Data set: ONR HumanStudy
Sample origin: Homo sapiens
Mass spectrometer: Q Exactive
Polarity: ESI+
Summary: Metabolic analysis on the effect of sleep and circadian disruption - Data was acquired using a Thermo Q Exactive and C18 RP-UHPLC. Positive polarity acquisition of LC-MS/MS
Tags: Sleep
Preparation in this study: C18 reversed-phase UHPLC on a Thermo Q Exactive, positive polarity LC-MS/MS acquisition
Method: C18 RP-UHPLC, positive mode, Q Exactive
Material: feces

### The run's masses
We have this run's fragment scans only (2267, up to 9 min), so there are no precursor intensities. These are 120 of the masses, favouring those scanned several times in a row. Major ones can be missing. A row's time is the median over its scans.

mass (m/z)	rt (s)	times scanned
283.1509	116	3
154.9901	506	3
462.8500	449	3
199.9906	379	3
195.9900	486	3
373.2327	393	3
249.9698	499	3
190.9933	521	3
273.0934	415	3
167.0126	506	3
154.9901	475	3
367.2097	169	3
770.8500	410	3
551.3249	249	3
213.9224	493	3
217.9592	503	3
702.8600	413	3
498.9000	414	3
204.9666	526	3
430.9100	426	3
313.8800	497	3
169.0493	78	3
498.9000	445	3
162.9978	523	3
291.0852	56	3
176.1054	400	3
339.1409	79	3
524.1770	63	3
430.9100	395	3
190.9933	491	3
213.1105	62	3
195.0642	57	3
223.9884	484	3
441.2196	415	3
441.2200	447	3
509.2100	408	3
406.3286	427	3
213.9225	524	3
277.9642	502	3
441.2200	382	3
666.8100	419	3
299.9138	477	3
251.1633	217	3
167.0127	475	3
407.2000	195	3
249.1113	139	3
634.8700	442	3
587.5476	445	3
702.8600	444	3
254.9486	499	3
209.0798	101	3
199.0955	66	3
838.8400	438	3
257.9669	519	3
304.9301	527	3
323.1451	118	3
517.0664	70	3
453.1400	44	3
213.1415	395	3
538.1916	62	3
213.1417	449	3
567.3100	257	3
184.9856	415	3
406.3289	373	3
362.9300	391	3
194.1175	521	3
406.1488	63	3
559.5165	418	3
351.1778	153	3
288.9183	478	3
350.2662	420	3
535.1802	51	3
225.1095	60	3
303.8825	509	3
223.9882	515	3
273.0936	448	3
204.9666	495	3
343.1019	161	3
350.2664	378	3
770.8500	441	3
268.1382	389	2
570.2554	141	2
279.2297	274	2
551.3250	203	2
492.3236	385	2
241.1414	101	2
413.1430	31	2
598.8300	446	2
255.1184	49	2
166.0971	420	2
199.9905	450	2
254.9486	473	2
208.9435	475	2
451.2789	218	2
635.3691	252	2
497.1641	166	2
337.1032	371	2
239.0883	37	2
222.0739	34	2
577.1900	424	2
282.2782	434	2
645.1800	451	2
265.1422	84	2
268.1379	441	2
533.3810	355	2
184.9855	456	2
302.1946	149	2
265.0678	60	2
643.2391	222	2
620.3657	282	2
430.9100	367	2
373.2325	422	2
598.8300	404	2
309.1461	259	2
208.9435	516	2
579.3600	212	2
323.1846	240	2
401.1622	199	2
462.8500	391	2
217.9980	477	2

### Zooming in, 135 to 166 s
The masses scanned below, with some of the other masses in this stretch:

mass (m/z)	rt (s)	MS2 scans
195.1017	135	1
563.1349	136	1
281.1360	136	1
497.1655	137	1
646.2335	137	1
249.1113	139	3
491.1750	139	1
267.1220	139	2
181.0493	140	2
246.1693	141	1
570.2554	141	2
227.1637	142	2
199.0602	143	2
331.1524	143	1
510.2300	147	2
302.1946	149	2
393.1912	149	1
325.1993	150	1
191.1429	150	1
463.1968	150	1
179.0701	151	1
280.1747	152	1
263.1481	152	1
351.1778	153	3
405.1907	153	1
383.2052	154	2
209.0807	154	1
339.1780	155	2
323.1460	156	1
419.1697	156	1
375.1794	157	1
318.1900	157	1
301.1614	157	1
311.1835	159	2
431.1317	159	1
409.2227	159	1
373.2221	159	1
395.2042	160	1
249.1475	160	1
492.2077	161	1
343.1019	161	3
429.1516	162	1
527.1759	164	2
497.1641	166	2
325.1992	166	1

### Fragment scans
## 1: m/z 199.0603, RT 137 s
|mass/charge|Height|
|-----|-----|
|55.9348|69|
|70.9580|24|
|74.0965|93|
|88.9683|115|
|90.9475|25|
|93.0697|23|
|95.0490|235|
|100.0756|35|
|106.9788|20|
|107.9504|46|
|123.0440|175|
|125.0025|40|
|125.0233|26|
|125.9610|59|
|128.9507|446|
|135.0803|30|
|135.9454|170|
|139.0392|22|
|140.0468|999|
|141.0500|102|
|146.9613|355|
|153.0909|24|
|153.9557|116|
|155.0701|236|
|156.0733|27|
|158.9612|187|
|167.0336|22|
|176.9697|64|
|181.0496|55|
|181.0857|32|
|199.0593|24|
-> Ion C9H11O5+, likely [M+H]+ of C9H10O5; structure open. Estimated probability 0.96. Likely class: Benzene and substituted derivatives.
Peak assignments:
  95.0490 = C6H7O+ (loss of C3H4O4)
  123.0440 = C7H7O2+ (loss of C2H4O3)
  155.0701 = C8H11O3+ (loss of CO2)
  181.0496 = C9H9O4+ (loss of H2O)
  199.0593 = precursor

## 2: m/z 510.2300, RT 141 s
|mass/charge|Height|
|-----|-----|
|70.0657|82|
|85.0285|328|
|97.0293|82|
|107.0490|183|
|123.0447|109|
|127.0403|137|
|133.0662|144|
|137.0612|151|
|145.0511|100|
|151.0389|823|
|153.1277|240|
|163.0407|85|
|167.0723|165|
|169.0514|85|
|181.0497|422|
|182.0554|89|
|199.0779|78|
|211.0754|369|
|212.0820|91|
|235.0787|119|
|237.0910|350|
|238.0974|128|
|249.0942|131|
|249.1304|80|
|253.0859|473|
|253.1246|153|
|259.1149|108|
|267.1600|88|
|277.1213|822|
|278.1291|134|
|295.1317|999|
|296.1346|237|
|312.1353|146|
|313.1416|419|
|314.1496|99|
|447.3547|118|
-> Ion C25H36NO10+, likely [M+NH4]+ of C25H32O10; structure open. Estimated probability 0.95.
Peak assignments:
  85.0285 = C4H5O2+
  97.0293 = C5H5O2+
  107.0490 = C7H7O+
  123.0447 = C7H7O2+
  151.0389 = C8H7O3+
  153.1277 = C10H17O+
  181.0497 = C9H9O4+
  211.0754 = C14H11O2+
  237.0910 = C16H13O2+
  253.0859 = C16H13O3+
  267.1600 = C15H23O4+
  277.1213 = C19H17O2+
  313.1416 = C19H21O4+ (loss of C6H15NO6)

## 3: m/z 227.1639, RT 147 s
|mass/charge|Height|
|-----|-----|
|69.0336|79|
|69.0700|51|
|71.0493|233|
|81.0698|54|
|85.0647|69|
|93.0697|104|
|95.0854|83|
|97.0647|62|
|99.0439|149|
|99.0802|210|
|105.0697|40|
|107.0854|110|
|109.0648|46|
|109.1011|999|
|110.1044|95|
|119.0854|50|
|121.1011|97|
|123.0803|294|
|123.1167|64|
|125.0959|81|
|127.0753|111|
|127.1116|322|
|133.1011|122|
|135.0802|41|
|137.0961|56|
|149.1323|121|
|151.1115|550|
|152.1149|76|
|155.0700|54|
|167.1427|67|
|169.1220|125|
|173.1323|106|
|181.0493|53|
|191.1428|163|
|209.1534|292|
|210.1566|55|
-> The ion is C13H23O3+. Estimated probability 1.00.
Peak assignments:
  69.0336 = C4H5O+ (loss of C9H18O2)
  69.0700 = C5H9+ (loss of C8H14O3)
  71.0493 = C4H7O+ (loss of C9H16O2)
  81.0698 = C6H9+ (loss of C7H14O3)
  85.0647 = C5H9O+ (loss of C8H14O2)
  93.0697 = C7H9+ (loss of C6H14O3)
  95.0854 = C7H11+ (loss of C6H12O3)
  97.0647 = C6H9O+ (loss of C7H14O2)
  99.0439 = C5H7O2+ (loss of C8H16O)
  99.0802 = C6H11O+ (loss of C7H12O2)
  105.0697 = C8H9+
  107.0854 = C8H11+ (loss of C5H12O3)
  109.0648 = C7H9O+ (loss of C6H14O2)
  109.1011 = C8H13+ (loss of C5H10O3)
  119.0854 = C9H11+
  121.1011 = C9H13+ (loss of C4H10O3)
  123.1167 = C9H15+ (loss of C4H8O3)
  127.0753 = C7H11O2+ (loss of C6H12O)
  127.1116 = C8H15O+ (loss of C5H8O2)
  133.1011 = C10H13+
  137.0961 = C9H13O+ (loss of C4H10O2)
  149.1323 = C11H17+ (loss of C2H6O3)
  151.1115 = C10H15O+ (loss of C3H8O2)
  155.0700 = C8H11O3+ (loss of C5H12)
  167.1427 = C11H19O+ (loss of C2H4O2)
  169.1220 = C10H17O2+ (loss of C3H6O)
  173.1323 = C13H17+ (loss of 3 H2O)
  191.1428 = C13H19O+ (loss of 2 H2O)
  209.1534 = C13H21O2+ (loss of H2O)

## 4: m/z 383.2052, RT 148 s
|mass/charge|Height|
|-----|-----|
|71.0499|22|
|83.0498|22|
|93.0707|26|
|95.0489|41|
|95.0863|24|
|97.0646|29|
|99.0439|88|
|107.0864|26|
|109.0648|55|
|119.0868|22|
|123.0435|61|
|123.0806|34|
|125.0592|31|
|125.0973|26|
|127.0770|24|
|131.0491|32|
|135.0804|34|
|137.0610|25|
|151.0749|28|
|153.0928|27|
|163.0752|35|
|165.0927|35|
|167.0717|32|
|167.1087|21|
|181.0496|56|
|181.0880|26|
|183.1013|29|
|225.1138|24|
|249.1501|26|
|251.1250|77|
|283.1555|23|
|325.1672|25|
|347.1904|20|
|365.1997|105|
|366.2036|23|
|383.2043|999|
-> Best ion formula, uncertain: C18H32NaO7+. Estimated probability 0.57.
Peak assignments:
  71.0499 = C4H7O+
  83.0498 = C5H7O+
  93.0707 = C7H9+
  95.0489 = C6H7O+
  95.0863 = C7H11+
  97.0646 = C6H9O+
  99.0439 = C5H7O2+
  107.0864 = C8H11+
  109.0648 = C7H9O+
  119.0868 = C9H11+
  123.0435 = C7H7O2+
  125.0592 = C7H9O2+
  131.0491 = C9H7O+
  151.0749 = C9H11O2+
  163.0752 = C10H11O2+
  181.0496 = C9H9O4+
  183.1013 = C10H15O3+
  225.1138 = C12H17O4+
  249.1501 = C15H21O3+
  251.1250 = C12H20NaO4+ (loss of C6H12O3)
  283.1555 = C15H23O5+
  383.2043 = precursor

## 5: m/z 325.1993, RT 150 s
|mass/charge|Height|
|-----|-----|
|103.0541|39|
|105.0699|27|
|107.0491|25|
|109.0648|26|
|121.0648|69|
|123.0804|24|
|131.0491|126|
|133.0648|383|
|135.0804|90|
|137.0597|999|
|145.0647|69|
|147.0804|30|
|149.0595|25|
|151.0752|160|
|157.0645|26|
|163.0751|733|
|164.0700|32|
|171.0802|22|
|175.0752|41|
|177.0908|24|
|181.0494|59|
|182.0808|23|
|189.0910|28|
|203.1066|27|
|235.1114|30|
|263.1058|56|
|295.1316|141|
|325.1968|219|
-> Ion C18H29O5+, likely [M+H]+ of C18H28O5; structure open. This scan alone may not settle the call. Estimated probability 0.76.
Peak assignments:
  121.0648 = C8H9O+
  131.0491 = C9H7O+
  133.0648 = C9H9O+ (loss of C9H20O4)
  137.0597 = C8H9O2+ (loss of C10H20O3)
  145.0647 = C10H9O+
  151.0752 = C9H11O2+ (loss of C9H18O3)
  163.0751 = C10H11O2+ (loss of C8H18O3)
  175.0752 = C11H11O2+
  181.0494 = C9H9O4+ (loss of C9H20O)
  325.1968 = precursor

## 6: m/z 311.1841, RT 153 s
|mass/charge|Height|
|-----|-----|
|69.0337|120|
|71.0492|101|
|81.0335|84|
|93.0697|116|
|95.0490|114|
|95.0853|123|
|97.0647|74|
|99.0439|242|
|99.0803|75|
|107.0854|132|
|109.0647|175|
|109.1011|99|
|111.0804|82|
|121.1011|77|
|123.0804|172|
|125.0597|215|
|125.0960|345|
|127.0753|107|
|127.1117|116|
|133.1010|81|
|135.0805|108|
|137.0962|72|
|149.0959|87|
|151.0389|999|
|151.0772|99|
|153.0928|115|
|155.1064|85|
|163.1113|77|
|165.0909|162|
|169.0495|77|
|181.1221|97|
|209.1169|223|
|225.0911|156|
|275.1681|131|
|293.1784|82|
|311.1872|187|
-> Best ion formula, uncertain: C17H27O5+. Estimated probability 0.63.
Peak assignments:
  69.0337 = C4H5O+
  71.0492 = C4H7O+
  81.0335 = C5H5O+
  93.0697 = C7H9+
  95.0490 = C6H7O+
  95.0853 = C7H11+
  97.0647 = C6H9O+
  99.0439 = C5H7O2+
  99.0803 = C6H11O+
  107.0854 = C8H11+
  109.0647 = C7H9O+
  109.1011 = C8H13+
  111.0804 = C7H11O+
  121.1011 = C9H13+ (loss of C8H14O5)
  125.0597 = C7H9O2+ (loss of C10H18O3)
  127.0753 = C7H11O2+ (loss of C10H16O3)
  127.1117 = C8H15O+ (loss of C9H12O4)
  133.1010 = C10H13+ (loss of C7H14O5)
  137.0962 = C9H13O+ (loss of C8H14O4)
  149.0959 = C10H13O+ (loss of C7H14O4)
  151.0389 = C8H7O3+ (loss of C9H20O2)
  155.1064 = C9H15O2+ (loss of C8H12O3)
  163.1113 = C11H15O+ (loss of C6H12O4)
  165.0909 = C10H13O2+ (loss of C7H14O3)
  169.0495 = C8H9O4+ (loss of C9H18O)
  181.1221 = C11H17O2+ (loss of C6H10O3)
  209.1169 = C12H17O3+ (loss of C5H10O2)
  311.1872 = precursor

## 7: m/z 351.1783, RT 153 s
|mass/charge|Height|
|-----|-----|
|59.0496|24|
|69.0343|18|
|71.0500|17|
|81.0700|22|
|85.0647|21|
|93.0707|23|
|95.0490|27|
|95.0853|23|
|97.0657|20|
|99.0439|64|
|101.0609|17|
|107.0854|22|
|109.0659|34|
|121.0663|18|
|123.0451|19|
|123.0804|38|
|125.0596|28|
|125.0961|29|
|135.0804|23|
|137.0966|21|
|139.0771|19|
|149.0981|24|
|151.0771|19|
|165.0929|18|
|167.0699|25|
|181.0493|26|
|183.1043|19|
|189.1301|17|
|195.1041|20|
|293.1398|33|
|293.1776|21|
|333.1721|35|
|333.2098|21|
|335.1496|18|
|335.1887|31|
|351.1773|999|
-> Ion C17H28NaO6+, likely [M+Na]+ of C17H28O6; structure open. This scan alone may not settle the call. Estimated probability 0.75.
Peak assignments:
  59.0496 = C3H7O+
  69.0343 = C4H5O+
  71.0500 = C4H7O+
  81.0700 = C6H9+
  85.0647 = C5H9O+
  93.0707 = C7H9+
  95.0490 = C6H7O+
  95.0853 = C7H11+
  97.0657 = C6H9O+
  99.0439 = C5H7O2+
  101.0609 = C5H9O2+
  107.0854 = C8H11+
  109.0659 = C7H9O+
  123.0451 = C7H7O2+
  125.0596 = C7H9O2+
  137.0966 = C9H13O+
  167.0699 = C9H11O3+ (loss of C8H17NaO3)
  181.0493 = C9H9O4+
  351.1773 = precursor

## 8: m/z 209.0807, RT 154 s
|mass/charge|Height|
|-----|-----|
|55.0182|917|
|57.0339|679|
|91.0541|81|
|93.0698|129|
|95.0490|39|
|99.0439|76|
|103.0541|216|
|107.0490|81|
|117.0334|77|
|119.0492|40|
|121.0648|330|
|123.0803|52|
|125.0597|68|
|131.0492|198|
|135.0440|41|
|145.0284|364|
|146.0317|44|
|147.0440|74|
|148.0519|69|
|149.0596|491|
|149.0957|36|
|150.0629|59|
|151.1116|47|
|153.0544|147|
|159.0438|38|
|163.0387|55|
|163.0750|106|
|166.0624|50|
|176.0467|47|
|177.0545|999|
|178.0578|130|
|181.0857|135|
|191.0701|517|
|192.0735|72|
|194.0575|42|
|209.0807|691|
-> C11H12O4, [M+H]+: Sinapaldehyde or an isomer (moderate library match). COc1cc(C=CC=O)cc(OC)c1O.
Peak assignments:
  55.0182 = C3H3O+ (loss of C8H10O3)
  91.0541 = C7H7+ (loss of C4H6O4)
  93.0698 = C7H9+ (loss of C4H4O4)
  103.0541 = C8H7+ (loss of C3H6O4)
  107.0490 = C7H7O+ (loss of C4H6O3)
  117.0334 = C8H5O+ (loss of C3H8O3)
  119.0492 = C8H7O+ (loss of C3H6O3)
  121.0648 = C8H9O+ (loss of C3H4O3)
  131.0492 = C9H7O+ (loss of C2H6O3)
  145.0284 = C9H5O2+
  147.0440 = C9H7O2+ (loss of C2H6O2)
  149.0596 = C9H9O2+ (loss of C2H4O2)
  153.0544 = C8H9O3+ (loss of C3H4O)
  159.0438 = C10H7O2+
  177.0545 = C10H9O3+ (loss of CH4O)
  191.0701 = C11H11O3+ (loss of H2O)
  209.0807 = precursor

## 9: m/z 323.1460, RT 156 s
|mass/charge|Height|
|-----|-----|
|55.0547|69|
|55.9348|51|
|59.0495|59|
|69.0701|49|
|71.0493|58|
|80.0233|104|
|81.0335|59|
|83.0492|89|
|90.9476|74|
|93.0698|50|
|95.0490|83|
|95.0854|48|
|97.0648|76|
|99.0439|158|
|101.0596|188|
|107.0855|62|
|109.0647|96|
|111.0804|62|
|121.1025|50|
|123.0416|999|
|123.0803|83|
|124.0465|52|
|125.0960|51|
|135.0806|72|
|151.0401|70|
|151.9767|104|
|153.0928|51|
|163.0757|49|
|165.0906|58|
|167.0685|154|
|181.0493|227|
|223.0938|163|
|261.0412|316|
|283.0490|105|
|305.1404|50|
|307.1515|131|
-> Low-mass fragments fit 107.0855 C8H11+, 80.0233 C3H2N3+, 59.0495 C3H7O+, 55.0547 C4H7+.

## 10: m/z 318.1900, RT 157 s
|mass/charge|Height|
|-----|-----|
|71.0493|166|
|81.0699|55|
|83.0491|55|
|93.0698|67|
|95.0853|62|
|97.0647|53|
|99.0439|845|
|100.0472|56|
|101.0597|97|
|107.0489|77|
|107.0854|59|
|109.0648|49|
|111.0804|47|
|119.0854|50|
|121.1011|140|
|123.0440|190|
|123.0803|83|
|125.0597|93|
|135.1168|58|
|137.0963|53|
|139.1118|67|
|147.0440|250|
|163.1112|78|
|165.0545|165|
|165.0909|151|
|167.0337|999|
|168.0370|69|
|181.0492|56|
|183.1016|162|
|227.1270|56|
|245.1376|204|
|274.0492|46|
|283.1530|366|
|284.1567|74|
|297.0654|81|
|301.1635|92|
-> Ion C15H28NO6+, likely [M+NH4]+ of C15H24O6; structure open. Estimated probability 0.90.
Peak assignments:
  71.0493 = C4H7O+
  81.0699 = C6H9+
  83.0491 = C5H7O+
  93.0698 = C7H9+
  95.0853 = C7H11+
  97.0647 = C6H9O+
  99.0439 = C5H7O2+
  101.0597 = C5H9O2+
  107.0489 = C7H7O+
  107.0854 = C8H11+
  109.0648 = C7H9O+
  111.0804 = C7H11O+
  119.0854 = C9H11+
  121.1011 = C9H13+ (loss of C6H15NO6)
  123.0440 = C7H7O2+
  125.0597 = C7H9O2+ (loss of C8H19NO4)
  135.1168 = C10H15+ (loss of C5H13NO6)
  137.0963 = C9H13O+ (loss of C6H15NO5)
  139.1118 = C9H15O+ (loss of C6H13NO5)
  147.0440 = C9H7O2+
  163.1112 = C11H15O+
  165.0545 = C9H9O3+
  165.0909 = C10H13O2+
  167.0337 = C8H7O4+
  183.1016 = C10H15O3+ (loss of C5H13NO3)
  227.1270 = C12H19O4+ (loss of C3H9NO2)
  245.1376 = C12H21O5+ (loss of C3H7NO)
  283.1530 = C15H23O5+ (loss of H2O + NH3)
  301.1635 = C15H25O6+ (loss of NH3)

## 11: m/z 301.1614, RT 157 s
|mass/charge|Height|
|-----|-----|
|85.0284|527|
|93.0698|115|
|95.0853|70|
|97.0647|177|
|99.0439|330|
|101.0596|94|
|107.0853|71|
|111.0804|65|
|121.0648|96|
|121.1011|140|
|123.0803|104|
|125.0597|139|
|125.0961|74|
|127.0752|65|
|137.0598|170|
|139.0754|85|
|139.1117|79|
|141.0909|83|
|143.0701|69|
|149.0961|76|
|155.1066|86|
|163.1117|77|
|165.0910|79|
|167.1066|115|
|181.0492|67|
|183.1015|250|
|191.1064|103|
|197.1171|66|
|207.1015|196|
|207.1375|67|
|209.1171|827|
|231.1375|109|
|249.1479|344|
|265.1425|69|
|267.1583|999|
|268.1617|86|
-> Elutes with scan 10, and the two masses fit one molecule, C15H24O6, as [M+NH4]+ there and [M+H]+ here. The ion is then C15H25O6+.
Peak assignments:
  85.0284 = C4H5O2+
  93.0698 = C7H9+
  95.0853 = C7H11+
  97.0647 = C6H9O+
  99.0439 = C5H7O2+
  101.0596 = C5H9O2+
  107.0853 = C8H11+ (loss of C7H14O6)
  111.0804 = C7H11O+ (loss of C8H14O5)
  121.0648 = C8H9O+ (loss of C7H16O5)
  121.1011 = C9H13+ (loss of C6H12O6)
  125.0597 = C7H9O2+ (loss of C8H16O4)
  127.0752 = C7H11O2+ (loss of C8H14O4)
  137.0598 = C8H9O2+ (loss of C7H16O4)
  139.0754 = C8H11O2+ (loss of C7H14O4)
  139.1117 = C9H15O+ (loss of C6H10O5)
  141.0909 = C8H13O2+ (loss of C7H12O4)
  143.0701 = C7H11O3+ (loss of C8H14O3)
  149.0961 = C10H13O+ (loss of C5H12O5)
  155.1066 = C9H15O2+ (loss of C6H10O4)
  163.1117 = C11H15O+ (loss of C4H10O5)
  165.0910 = C10H13O2+ (loss of C5H12O4)
  167.1066 = C10H15O2+ (loss of C5H10O4)
  183.1015 = C10H15O3+ (loss of C5H10O3)
  191.1064 = C12H15O2+
  197.1171 = C11H17O3+ (loss of C4H8O3)
  207.1015 = C12H15O3+
  207.1375 = C13H19O2+ (loss of C2H6O4)
  209.1171 = C12H17O3+ (loss of C3H8O3)
  265.1425 = C15H21O4+ (loss of 2 H2O)

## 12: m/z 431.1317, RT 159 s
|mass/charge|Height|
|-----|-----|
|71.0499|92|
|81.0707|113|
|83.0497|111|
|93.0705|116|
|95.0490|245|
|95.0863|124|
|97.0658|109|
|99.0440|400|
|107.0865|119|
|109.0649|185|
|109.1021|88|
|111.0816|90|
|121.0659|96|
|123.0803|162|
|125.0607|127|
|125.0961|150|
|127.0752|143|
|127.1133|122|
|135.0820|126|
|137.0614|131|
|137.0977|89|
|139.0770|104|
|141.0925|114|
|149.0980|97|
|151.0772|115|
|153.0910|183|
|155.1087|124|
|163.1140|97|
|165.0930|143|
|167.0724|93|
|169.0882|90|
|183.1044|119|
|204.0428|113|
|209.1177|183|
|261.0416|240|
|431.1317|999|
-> Low-mass fragments fit 125.0607 C7H9O2+, 121.0659 C8H9O+, 111.0816 C7H11O+, 109.1021 C8H13+, 107.0865 C8H11+, 97.0658 C6H9O+, 95.0863 C7H11+, 93.0705 C7H9+, 81.0707 C6H9+, 71.0499 C4H7O+.

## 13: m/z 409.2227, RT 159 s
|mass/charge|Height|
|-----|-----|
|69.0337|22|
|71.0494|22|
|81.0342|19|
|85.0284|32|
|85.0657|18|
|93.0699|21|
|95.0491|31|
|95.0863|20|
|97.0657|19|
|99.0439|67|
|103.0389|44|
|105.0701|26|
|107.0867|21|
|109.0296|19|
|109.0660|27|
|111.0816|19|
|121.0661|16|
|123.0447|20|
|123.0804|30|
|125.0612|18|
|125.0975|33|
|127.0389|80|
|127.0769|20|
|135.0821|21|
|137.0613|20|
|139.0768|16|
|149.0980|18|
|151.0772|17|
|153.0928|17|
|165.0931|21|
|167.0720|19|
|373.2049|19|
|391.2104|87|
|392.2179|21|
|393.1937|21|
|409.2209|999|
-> Losses from the precursor: H2O to 391.2104. Candidate ion formulas, none certain: C22H33O7+ 0.68; C23H29N4O3+ 0.32. Top candidate: [M+H]+ of C22H32O7. Under C22H33O7+: assigned ions: 393.1937 C21H29O7+, 391.2104 C22H31O6+, 127.0389 C6H7O3+, 123.0447 C7H7O2+, 111.0816 C7H11O+, 109.0660 C7H9O+, 109.0296 C6H5O2+, 107.0867 C8H11+, 105.0701 C8H9+, 103.0389 C4H7O3+, 99.0439 C5H7O2+, 97.0657 C6H9O+, 95.0863 C7H11+, 95.0491 C6H7O+, 93.0699 C7H9+, 85.0657 C5H9O+, 85.0284 C4H5O2+, 81.0342 C5H5O+, 71.0494 C4H7O+, 69.0337 C4H5O+.

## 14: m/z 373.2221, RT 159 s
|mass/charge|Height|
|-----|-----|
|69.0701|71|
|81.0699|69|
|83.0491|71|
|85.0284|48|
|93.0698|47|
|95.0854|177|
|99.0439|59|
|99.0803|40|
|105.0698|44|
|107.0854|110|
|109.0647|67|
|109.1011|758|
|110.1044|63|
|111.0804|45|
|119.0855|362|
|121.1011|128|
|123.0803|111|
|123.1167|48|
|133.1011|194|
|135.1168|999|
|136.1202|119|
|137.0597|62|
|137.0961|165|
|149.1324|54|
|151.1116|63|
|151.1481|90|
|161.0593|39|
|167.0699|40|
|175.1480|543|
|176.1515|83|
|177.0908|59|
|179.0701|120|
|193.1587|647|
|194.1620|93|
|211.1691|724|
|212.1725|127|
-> Ion C19H33O7+, likely [M+H]+ of C19H32O7; structure open. Estimated probability 0.98.
Chance of each structure for C19H32O7 [M+H]+:
  0.12 CC1=CC(=O)CC(C)(C)C1CCC(C)OC1OC(CO)C(O)C(O)C1O
  0.88 none of these
Peak assignments:
  69.0701 = C5H9+
  81.0699 = C6H9+
  83.0491 = C5H7O+
  85.0284 = C4H5O2+
  93.0698 = C7H9+
  95.0854 = C7H11+
  99.0439 = C5H7O2+
  99.0803 = C6H11O+
  105.0698 = C8H9+
  107.0854 = C8H11+
  109.0647 = C7H9O+
  109.1011 = C8H13+
  111.0804 = C7H11O+
  119.0855 = C9H11+
  121.1011 = C9H13+
  123.1167 = C9H15+
  133.1011 = C10H13+
  135.1168 = C10H15+
  137.0597 = C8H9O2+
  137.0961 = C9H13O+
  149.1324 = C11H17+
  151.1116 = C10H15O+
  151.1481 = C11H19+
  175.1480 = C13H19+ (loss of C6H14O7)
  177.0908 = C11H13O2+
  179.0701 = C10H11O3+
  193.1587 = C13H21O+ (loss of C6H12O6)
  211.1691 = C13H23O2+ (loss of C6H10O5)

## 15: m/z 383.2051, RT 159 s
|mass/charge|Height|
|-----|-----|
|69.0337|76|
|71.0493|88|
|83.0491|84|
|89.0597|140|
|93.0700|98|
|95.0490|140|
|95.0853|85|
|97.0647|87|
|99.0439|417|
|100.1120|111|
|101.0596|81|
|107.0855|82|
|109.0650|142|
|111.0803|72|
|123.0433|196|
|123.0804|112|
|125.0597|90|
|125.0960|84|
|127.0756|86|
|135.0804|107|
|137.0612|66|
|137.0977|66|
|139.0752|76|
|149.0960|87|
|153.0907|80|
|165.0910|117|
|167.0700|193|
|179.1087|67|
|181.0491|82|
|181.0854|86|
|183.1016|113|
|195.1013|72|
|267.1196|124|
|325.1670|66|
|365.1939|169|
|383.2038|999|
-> Losses from the precursor: H2O to 365.1939. Low-mass fragments fit 107.0855 C8H11+, 100.1120 C6H14N+, 95.0853 C7H11+, 93.0700 C7H9+, 89.0597 C4H9O2+. Commonly read as 89.0597 (polyethylene glycol unit), though other structures fit. Candidate ion formulas, none certain: C14H32N4O6P+ 0.18.

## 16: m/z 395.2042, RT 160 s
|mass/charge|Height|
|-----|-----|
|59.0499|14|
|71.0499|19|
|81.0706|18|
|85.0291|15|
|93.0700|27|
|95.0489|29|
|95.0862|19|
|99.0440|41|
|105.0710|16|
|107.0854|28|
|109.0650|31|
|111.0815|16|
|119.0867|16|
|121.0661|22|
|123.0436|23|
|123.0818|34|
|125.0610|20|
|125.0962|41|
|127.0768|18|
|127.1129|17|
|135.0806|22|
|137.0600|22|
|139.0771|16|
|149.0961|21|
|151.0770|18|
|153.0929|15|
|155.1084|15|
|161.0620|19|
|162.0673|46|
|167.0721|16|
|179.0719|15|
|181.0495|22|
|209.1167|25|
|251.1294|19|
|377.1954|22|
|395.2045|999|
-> Elutes with scan 14, and the two masses fit one molecule, C19H32O7, as [M+H]+ there and [M+Na]+ here. [M+Na]+ of C19H32O7; a weak lead is Megastigm-5-en-4-one 9-glucoside, CC1=C(CCC(C)OC2OC(CO)C(O)C(O)C2O)C(C)(C)CCC1=O or something close to it. Estimated probability 0.52. Likely class: Fatty Acyls. Another ion of the same compound would help confirm this.
Peak assignments:
  59.0499 = C3H7O+
  71.0499 = C4H7O+
  81.0706 = C6H9+
  85.0291 = C4H5O2+
  93.0700 = C7H9+
  95.0489 = C6H7O+
  95.0862 = C7H11+
  99.0440 = C5H7O2+
  105.0710 = C8H9+
  107.0854 = C8H11+
  109.0650 = C7H9O+
  111.0815 = C7H11O+
  119.0867 = C9H11+
  123.0436 = C7H7O2+
  125.0610 = C7H9O2+
  127.1129 = C8H15O+
  137.0600 = C8H9O2+
  149.0961 = C10H13O+
  181.0495 = C9H9O4+
  209.1167 = C12H17O3+ (loss of C7H15NaO4)
  251.1294 = C14H19O4+
  377.1954 = C19H30NaO6+ (loss of H2O)
  395.2045 = precursor

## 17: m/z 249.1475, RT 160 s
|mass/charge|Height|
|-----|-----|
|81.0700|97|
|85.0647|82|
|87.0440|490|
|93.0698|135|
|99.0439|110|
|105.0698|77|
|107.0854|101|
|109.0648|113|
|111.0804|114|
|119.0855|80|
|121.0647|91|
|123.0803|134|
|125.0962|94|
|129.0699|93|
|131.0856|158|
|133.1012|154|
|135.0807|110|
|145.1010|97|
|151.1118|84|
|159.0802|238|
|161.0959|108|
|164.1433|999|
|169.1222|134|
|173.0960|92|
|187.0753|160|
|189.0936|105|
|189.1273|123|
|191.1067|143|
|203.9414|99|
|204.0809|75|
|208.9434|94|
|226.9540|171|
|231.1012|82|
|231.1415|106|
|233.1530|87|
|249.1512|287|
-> Ion C15H21O3+, likely [M+H]+ of C15H20O3; structure open. Estimated probability 0.84.
Peak assignments:
  81.0700 = C6H9+ (loss of C9H12O3)
  85.0647 = C5H9O+ (loss of C10H12O2)
  87.0440 = C4H7O2+ (loss of C11H14O)
  93.0698 = C7H9+ (loss of C8H12O3)
  99.0439 = C5H7O2+ (loss of C10H14O)
  105.0698 = C8H9+ (loss of C7H12O3)
  107.0854 = C8H11+ (loss of C7H10O3)
  109.0648 = C7H9O+ (loss of C8H12O2)
  111.0804 = C7H11O+ (loss of C8H10O2)
  119.0855 = C9H11+ (loss of C6H10O3)
  121.0647 = C8H9O+ (loss of C7H12O2)
  129.0699 = C10H9+ (loss of C5H12O3)
  131.0856 = C10H11+ (loss of C5H10O3)
  133.1012 = C10H13+ (loss of C5H8O3)
  145.1010 = C11H13+ (loss of C4H8O3)
  151.1118 = C10H15O+ (loss of C5H6O2)
  159.0802 = C11H11O+ (loss of C4H10O2)
  161.0959 = C11H13O+ (loss of C4H8O2)
  169.1222 = C10H17O2+ (loss of C5H4O)
  173.0960 = C12H13O+ (loss of C3H8O2)
  187.0753 = C12H11O2+
  189.1273 = C13H17O+ (loss of C2H4O2)
  191.1067 = C12H15O2+ (loss of C3H6O)
  249.1512 = precursor

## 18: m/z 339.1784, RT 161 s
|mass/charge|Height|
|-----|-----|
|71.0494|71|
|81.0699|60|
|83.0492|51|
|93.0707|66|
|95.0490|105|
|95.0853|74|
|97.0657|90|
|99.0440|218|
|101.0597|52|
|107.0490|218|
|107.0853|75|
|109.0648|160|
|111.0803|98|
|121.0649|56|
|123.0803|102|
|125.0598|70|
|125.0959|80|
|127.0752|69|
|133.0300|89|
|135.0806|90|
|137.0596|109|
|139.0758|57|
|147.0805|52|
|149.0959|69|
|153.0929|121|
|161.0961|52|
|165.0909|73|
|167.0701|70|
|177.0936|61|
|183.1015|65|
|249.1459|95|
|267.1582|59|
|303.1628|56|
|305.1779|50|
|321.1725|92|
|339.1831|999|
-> Low-mass fragments fit 107.0853 C8H11+, 97.0657 C6H9O+, 95.0853 C7H11+, 93.0707 C7H9+, 81.0699 C6H9+.

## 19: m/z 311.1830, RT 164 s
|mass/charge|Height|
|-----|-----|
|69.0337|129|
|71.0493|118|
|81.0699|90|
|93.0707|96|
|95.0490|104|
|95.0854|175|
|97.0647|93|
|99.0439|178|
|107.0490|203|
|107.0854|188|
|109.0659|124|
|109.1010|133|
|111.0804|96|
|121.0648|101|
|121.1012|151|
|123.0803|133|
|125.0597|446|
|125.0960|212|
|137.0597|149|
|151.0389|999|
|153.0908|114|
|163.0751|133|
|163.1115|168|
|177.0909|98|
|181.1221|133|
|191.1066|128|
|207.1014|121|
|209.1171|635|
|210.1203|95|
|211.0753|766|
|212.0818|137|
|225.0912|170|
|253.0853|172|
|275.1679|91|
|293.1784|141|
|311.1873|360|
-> Probably not a sample metabolite as such: calcium adduct ion, CaC11H31N2O5+. Estimated probability 0.59.

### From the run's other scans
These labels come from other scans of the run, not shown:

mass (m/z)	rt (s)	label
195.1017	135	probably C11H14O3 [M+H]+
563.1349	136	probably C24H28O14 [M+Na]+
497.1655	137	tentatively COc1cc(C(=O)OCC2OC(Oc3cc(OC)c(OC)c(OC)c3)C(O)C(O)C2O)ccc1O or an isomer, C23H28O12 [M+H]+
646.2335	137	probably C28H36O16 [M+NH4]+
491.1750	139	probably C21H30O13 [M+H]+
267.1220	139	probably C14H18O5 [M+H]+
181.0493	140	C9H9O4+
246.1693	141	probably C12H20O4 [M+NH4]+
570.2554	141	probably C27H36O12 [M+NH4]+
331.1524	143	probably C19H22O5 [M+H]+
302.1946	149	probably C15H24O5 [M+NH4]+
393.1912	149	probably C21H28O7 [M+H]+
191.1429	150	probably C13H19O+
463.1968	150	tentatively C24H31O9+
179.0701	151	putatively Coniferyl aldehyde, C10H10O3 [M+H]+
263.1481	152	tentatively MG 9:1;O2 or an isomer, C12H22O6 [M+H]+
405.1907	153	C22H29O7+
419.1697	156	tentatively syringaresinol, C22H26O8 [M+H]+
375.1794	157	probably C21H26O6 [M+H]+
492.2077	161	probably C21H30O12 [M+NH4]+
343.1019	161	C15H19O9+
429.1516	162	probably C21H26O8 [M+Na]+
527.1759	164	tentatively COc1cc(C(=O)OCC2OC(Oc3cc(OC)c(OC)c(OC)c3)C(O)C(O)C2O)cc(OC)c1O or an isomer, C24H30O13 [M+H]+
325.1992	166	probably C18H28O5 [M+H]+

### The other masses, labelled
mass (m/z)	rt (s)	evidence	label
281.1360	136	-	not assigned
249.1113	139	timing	probably [M+H-H2O]+ of the molecule that gives 267.1220 (C14H18O5)
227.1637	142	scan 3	C13H23O3+
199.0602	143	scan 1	probably C9H10O5 [M+H]+
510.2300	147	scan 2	probably C25H32O10 [M+NH4]+
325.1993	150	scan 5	probably C18H28O5 [M+H]+
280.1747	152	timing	probably [M+NH4]+ of the molecule that gives 263.1481 (tentatively MG 9:1;O2 or an isomer)
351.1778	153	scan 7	probably C17H28O6 [M+Na]+
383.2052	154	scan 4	tentatively C18H32NaO7+
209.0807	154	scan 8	tentatively Sinapaldehyde or an isomer, C11H12O4 [M+H]+
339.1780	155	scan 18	not assigned
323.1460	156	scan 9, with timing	probably [M+Na]+ of the molecule that gives 318.1900 (C15H24O6)
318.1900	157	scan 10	probably C15H24O6 [M+NH4]+
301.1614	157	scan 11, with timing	probably [M+H]+ of the molecule that gives 318.1900 (C15H24O6)
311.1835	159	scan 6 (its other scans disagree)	tentatively C17H27O5+
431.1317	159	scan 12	not assigned
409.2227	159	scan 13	not assigned
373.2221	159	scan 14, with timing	probably [M+H]+ of the molecule that gives 395.2042 (tentatively Megastigm-5-en-4-one 9-glucoside or an isomer)
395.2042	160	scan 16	tentatively Megastigm-5-en-4-one 9-glucoside or an isomer, C19H32O7 [M+Na]+
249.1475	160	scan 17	probably C15H20O3 [M+H]+
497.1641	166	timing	probably [M+Na]+ of the molecule that gives 492.2077 (C21H30O12)

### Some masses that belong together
- At 139 s, 2 masses probably come from one molecule, C14H18O5: 267.1220 [M+H]+ and 249.1113 [M+H-H2O]+.
- At 152 s, 2 masses probably come from one molecule, tentatively MG 9:1;O2 or an isomer (C12H22O6): 263.1481 [M+H]+ and 280.1747 [M+NH4]+.
- At 157 s, 3 masses probably come from one molecule, C15H24O6: 318.1900 [M+NH4]+, 301.1614 [M+H]+ and 323.1460 [M+Na]+.
- At 160 s, 2 masses probably come from one molecule, tentatively Megastigm-5-en-4-one 9-glucoside or an isomer (C19H32O7): 395.2042 [M+Na]+ and 373.2221 [M+H]+.
- At 161 s, 2 masses probably come from one molecule, C21H30O12: 492.2077 [M+NH4]+ and 497.1641 [M+Na]+.